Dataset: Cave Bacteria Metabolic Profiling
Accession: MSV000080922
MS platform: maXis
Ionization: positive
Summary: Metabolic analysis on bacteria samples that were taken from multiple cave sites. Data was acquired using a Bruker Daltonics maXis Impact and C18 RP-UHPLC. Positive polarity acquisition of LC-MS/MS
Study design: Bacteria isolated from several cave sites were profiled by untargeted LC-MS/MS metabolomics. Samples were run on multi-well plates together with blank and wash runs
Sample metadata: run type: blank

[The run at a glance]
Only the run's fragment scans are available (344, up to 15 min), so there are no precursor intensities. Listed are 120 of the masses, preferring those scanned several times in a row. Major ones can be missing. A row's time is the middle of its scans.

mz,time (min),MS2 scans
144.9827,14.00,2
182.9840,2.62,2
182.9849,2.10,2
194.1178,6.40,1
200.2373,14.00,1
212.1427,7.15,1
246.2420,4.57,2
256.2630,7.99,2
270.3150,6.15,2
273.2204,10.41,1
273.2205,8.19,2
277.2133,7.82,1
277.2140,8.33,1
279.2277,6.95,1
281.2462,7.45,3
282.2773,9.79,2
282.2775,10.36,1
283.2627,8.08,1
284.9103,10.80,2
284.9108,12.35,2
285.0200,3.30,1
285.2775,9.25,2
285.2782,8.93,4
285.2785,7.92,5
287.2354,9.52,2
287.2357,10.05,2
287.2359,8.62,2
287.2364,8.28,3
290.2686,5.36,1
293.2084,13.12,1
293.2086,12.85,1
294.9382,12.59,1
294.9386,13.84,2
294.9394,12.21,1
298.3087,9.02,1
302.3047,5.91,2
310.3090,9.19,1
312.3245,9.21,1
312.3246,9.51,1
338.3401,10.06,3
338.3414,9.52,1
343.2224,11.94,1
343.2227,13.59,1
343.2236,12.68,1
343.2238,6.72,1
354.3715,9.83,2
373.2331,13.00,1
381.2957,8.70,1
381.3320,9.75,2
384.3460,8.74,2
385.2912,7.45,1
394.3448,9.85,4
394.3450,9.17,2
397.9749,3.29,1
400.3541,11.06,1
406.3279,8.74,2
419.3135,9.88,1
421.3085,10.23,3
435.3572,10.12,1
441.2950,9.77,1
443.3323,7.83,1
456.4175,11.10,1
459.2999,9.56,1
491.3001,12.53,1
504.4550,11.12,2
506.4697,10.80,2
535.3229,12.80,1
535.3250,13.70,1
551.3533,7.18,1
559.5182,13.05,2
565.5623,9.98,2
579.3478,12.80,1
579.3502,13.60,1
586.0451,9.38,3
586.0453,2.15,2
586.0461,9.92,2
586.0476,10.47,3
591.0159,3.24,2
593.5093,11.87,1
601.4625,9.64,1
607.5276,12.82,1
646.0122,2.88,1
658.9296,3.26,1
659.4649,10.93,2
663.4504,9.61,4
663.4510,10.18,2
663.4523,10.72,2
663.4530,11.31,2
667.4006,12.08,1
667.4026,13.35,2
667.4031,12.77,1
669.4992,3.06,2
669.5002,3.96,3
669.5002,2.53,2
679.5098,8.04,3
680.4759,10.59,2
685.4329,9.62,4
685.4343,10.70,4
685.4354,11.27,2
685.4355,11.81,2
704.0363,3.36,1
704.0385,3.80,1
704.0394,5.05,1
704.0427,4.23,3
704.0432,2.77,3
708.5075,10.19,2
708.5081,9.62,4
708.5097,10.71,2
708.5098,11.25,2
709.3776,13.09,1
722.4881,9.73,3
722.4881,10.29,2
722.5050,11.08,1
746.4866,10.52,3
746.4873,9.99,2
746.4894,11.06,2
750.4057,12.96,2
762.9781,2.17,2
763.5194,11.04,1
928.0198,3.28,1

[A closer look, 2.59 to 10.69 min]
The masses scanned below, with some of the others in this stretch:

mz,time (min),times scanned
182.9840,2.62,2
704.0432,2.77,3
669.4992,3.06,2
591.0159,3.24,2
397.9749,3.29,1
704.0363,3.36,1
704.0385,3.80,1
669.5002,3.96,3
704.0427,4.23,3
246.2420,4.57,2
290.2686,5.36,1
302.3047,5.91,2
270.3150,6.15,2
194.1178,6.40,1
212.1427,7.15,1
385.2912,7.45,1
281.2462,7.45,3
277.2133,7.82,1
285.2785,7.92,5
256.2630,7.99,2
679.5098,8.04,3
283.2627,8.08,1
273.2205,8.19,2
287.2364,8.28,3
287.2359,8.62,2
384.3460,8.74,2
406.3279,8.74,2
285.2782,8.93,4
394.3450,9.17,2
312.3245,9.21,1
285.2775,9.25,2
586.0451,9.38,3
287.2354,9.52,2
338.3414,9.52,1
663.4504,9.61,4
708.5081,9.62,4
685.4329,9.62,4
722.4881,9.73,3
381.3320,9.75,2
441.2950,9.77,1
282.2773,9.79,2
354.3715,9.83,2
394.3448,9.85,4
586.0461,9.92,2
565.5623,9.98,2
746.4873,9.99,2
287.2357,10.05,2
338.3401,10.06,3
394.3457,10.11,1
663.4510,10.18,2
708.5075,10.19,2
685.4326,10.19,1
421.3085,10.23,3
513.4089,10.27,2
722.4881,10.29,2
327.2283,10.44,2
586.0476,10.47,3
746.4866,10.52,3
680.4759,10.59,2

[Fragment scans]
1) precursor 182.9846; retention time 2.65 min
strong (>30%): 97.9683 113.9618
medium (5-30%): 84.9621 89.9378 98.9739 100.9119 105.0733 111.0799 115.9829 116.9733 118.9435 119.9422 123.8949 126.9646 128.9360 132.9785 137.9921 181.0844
Reads as inorganic or metal-containing ion. A better scan would help confirm this. Estimated probability 0.78.

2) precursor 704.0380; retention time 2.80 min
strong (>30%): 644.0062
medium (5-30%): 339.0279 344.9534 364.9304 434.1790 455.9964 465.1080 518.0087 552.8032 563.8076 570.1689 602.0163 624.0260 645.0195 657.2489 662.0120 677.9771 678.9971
The ion is best explained as C25H29BrFKNO14+.

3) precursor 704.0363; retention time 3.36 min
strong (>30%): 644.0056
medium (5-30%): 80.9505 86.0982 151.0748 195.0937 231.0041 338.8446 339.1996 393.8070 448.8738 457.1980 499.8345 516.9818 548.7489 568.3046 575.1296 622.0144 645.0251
Low-mass fragments fit 86.0982 C5H12N+.

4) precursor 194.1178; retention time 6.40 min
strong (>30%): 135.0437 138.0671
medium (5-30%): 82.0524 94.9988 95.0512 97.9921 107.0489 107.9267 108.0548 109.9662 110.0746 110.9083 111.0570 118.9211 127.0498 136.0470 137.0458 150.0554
Losses from the precursor: C3H9N to 135.0437. Likely formula C11H15NO2 ([M+H]+, ion C11H16NO2+). Estimated probability 0.87.

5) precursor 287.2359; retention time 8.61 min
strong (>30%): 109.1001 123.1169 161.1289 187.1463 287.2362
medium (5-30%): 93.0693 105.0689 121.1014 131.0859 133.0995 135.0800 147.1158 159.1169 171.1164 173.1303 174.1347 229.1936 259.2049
Composition C20H31O+; not identified further. Estimated probability 0.99.

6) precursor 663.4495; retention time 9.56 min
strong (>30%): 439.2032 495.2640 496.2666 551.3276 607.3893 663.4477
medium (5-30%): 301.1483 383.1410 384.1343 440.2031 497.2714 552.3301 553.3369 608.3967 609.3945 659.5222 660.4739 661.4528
Formula C42H63O4P, ion [M+H]+. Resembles Tris(2,4-di-tert-butylphenyl)phosphate (CC(C)(C)c1ccc(OP(=O)(Oc2ccc(C(C)(C)C)cc2C(C)(C)C)Oc2ccc(C(C)(C)C)cc2C(C)(C)C)c(C(C)(C)C)c1) but not peak for peak; possibly an isomer.

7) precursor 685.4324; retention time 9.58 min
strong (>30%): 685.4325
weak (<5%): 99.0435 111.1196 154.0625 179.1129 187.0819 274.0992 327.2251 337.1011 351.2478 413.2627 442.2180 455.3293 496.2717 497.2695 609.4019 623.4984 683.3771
Comes out with scan 6, and together they fit one molecule, C42H63O4P, as [M+H]+ there and [M+Na]+ here. The ion is then C42H63NaO4P+.

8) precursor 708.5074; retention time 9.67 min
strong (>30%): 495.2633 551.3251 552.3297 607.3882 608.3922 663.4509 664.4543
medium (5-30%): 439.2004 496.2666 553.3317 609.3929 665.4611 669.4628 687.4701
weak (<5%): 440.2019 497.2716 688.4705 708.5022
Losses from the precursor: C2H7N to 663.4509. Ranked ion formulas (unconfirmed): C40H70NO9+ 0.10.

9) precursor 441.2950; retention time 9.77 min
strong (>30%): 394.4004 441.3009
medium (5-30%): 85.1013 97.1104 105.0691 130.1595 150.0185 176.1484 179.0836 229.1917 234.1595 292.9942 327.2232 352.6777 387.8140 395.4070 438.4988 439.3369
Ion formula probably C26H42NaO4+. This ion alone may not settle the call. Some main peaks are unassigned, so the spectrum may be mixed.

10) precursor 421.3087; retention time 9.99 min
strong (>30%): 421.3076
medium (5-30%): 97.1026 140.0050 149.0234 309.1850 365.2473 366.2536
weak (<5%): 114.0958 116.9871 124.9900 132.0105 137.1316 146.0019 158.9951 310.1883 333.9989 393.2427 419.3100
Losses from the precursor: C4H8 to 365.2473. Low-mass fragments fit 97.1026 C7H13+.

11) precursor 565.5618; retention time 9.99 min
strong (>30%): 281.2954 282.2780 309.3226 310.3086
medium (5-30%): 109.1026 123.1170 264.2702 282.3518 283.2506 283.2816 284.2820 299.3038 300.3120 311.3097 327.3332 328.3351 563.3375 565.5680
[M+H]+ of C36H72N2O2; a weak lead is N-[2-(hexadecanoylamino)ethyl]octadecanamide, CCCCCCCCCCCCCCCCCC(=O)NCCNC(=O)CCCCCCCCCCCCCCC or something close to it. Estimated probability 0.70.

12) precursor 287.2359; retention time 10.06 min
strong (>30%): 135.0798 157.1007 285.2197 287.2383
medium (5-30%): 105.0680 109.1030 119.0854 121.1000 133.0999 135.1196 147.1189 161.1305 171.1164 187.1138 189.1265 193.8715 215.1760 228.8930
Ion formula probably C20H31O+.

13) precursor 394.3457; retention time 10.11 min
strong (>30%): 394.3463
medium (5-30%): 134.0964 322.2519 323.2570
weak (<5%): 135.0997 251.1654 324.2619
Likely DODPA, CC(C)(C)CC(C)(C)c1ccc(Nc2ccc(C(C)(C)CC(C)(C)C)cc2)cc1 (C28H43N, [M+H]+). Estimated probability 0.71.
Possible structures for C28H43N [M+H]+ (probability):
- DODPA, CC(C)(C)CC(C)(C)c1ccc(Nc2ccc(C(C)(C)CC(C)(C)C)cc2)cc1, p=0.71
- CCCCCC(C)(C)c1ccc(Nc2ccc(C(C)(C)CCCCC)cc2)cc1, p=0.12
- CCC(C)(C)C(C)(C)c1ccc(Nc2ccc(C(C)(C)C(C)(C)CC)cc2)cc1, p=0.04
- something else, p=0.13

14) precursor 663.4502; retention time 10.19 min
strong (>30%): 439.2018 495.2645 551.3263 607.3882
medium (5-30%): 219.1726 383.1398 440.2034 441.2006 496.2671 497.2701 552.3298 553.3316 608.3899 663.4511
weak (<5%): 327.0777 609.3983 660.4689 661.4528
Neutral formula C42H63O4P ([M+H]+); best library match Tris(2,4-di-tert-butylphenyl)phosphate, SMILES C(C)(C)(C)c1cc(C(C)(C)C)ccc1OP(=O)(Oc1ccc(C(C)(C)C)cc1C(C)(C)C)Oc1ccc(C(C)(C)C)cc1C(C)(C)C. Isomers are not excluded.

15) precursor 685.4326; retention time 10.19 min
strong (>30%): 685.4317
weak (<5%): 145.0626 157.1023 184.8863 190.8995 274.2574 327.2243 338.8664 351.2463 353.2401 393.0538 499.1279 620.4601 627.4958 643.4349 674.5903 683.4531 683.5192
Comes out with scan 14, and together they fit one molecule, C42H63O4P, as [M+H]+ there and [M+Na]+ here. That would make the ion C42H63NaO4P+.

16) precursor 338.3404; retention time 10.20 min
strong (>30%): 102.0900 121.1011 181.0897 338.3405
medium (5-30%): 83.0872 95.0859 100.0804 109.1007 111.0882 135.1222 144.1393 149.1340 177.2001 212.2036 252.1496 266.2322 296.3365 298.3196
Low-mass fragments fit 83.0872 C6H11+. Ranked ion formulas (unconfirmed): C22H44NO+ 0.46.

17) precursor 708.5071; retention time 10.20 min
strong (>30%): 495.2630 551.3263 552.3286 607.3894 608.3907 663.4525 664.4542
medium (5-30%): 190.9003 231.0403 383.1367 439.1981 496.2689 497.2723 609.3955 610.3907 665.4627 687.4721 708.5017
Losses from the precursor: C2H7N to 663.4525. Ranked ion formulas (unconfirmed): C40H70NO9+ 0.09.

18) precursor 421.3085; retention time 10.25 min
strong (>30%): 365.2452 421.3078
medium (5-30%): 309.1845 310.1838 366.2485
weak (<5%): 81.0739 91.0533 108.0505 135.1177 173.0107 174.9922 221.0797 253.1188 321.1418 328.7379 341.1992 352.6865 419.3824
Losses from the precursor: C4H8 to 365.2452. Low-mass fragments fit 135.1177 C10H15+.

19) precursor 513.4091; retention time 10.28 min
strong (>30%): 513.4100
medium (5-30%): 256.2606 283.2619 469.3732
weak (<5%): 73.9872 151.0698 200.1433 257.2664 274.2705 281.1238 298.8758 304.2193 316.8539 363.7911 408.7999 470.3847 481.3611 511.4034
Not annotated.

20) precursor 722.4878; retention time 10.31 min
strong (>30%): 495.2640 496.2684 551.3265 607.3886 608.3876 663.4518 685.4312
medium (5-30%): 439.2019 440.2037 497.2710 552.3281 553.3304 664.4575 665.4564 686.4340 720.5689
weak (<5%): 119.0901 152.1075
Ranked ion formulas (unconfirmed): C40H68NO10+ 0.09.

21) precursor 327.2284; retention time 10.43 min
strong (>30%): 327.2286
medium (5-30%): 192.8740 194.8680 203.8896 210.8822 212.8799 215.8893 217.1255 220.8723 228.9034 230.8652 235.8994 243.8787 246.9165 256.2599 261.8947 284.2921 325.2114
Ion formula probably C20H32NaO2+. This ion alone may not settle the call.

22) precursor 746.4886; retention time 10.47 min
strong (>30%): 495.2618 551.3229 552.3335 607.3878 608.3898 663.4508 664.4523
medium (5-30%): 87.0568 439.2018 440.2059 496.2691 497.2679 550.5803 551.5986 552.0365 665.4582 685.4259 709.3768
Low-mass fragments fit 87.0568 C3H7N2O+. Ranked ion formulas (unconfirmed): C42H68NO10+ 0.09.

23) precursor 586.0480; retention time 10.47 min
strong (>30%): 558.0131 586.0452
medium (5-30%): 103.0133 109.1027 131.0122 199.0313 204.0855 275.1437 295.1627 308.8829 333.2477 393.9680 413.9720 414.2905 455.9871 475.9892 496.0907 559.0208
Losses from the precursor: C2H4 to 558.0131. Low-mass fragments fit 109.1027 C8H13+. Ranked ion formulas (unconfirmed): C15H23N3NaO16P2+ 0.09.

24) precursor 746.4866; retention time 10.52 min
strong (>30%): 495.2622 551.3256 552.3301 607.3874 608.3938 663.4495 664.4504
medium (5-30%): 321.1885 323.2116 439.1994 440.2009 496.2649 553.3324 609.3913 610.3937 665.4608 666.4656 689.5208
Ranked ion formulas (unconfirmed): C42H68NO10+ 0.10.

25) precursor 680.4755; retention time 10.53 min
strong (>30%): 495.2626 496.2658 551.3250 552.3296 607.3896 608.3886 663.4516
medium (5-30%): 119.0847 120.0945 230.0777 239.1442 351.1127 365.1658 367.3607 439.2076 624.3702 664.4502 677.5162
Losses from the precursor: NH3 to 663.4516. Ion formula probably C42H67NO4P+. Estimated probability 0.86.

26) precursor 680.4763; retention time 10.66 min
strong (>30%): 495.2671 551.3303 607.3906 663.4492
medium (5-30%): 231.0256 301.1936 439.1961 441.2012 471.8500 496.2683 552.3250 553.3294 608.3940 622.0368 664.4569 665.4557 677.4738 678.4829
Losses from the precursor: NH3 to 663.4492. Ion formula probably C42H67NO4P+. Estimated probability 0.54.

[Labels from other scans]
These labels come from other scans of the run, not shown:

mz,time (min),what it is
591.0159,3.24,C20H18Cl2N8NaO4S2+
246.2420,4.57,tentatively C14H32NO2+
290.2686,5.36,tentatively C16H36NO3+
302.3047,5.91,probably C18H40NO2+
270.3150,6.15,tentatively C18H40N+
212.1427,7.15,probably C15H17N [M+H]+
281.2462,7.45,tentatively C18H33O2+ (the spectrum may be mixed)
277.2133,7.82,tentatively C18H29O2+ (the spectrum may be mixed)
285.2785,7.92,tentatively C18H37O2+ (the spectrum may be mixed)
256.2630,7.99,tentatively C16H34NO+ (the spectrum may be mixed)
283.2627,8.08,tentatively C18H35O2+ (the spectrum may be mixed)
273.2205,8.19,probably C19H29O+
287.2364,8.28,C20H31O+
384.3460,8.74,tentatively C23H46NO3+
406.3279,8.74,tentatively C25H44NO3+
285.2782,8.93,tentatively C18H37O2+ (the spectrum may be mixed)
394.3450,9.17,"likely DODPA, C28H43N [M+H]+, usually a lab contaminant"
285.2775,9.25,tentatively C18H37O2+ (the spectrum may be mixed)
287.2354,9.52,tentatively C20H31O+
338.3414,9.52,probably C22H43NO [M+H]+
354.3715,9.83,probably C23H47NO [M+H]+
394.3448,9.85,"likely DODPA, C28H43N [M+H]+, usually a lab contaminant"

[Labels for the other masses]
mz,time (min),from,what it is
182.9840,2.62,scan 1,probably an inorganic or metal-containing ion
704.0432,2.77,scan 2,C25H29BrFKNO14+
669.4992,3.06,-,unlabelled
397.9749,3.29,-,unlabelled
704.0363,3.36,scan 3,unlabelled
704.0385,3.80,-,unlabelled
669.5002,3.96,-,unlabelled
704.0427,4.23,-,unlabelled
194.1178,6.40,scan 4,probably C11H15NO2 [M+H]+
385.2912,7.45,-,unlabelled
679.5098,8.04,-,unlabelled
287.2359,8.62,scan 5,C20H31O+
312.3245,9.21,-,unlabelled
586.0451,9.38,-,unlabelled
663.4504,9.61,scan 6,"tentatively Tris(2,4-di-tert-butylphenyl)phosphate or an isomer, C42H63O4P [M+H]+, usually a lab contaminant"
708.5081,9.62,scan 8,unlabelled
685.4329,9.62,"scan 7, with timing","probably [M+Na]+ of the molecule that gives 663.4504 (tentatively Tris(2,4-di-tert-butylphenyl)phosphate or an isomer), usually a lab contaminant"
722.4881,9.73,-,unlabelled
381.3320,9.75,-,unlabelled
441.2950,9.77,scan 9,tentatively C26H42NaO4+ (the spectrum may be mixed)
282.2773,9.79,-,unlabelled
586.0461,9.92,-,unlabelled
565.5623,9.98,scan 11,"tentatively N-[2-(hexadecanoylamino)ethyl]octadecanamide or an isomer, C36H72N2O2 [M+H]+, usually a lab contaminant"
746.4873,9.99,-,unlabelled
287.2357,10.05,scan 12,tentatively C20H31O+
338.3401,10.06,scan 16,unlabelled
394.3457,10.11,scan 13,"likely DODPA, C28H43N [M+H]+, usually a lab contaminant"
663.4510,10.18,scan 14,"putatively Tris(2,4-di-tert-butylphenyl)phosphate, C42H63O4P [M+H]+, usually a lab contaminant"
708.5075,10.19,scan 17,unlabelled
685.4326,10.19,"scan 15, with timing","probably [M+Na]+ of the molecule that gives 663.4510 (putatively Tris(2,4-di-tert-butylphenyl)phosphate), usually a lab contaminant"
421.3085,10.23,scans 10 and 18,unlabelled
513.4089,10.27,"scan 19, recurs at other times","unlabelled (perhaps background, or a peak's tail)"
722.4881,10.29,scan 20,unlabelled
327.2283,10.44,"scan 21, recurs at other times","tentatively C20H32NaO2+ (perhaps background, or a peak's tail)"
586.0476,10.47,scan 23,unlabelled
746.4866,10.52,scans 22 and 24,unlabelled
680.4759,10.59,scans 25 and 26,tentatively C42H67NO4P+

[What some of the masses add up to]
- At 9.61 min, 2 masses probably come from one molecule, tentatively Tris(2,4-di-tert-butylphenyl)phosphate or an isomer (C42H63O4P), usually a lab contaminant: 663.4504 [M+H]+ and 685.4329 [M+Na]+.
- At 10.18 min, 2 masses probably come from one molecule, putatively Tris(2,4-di-tert-butylphenyl)phosphate (C42H63O4P), usually a lab contaminant: 663.4510 [M+H]+ and 685.4326 [M+Na]+.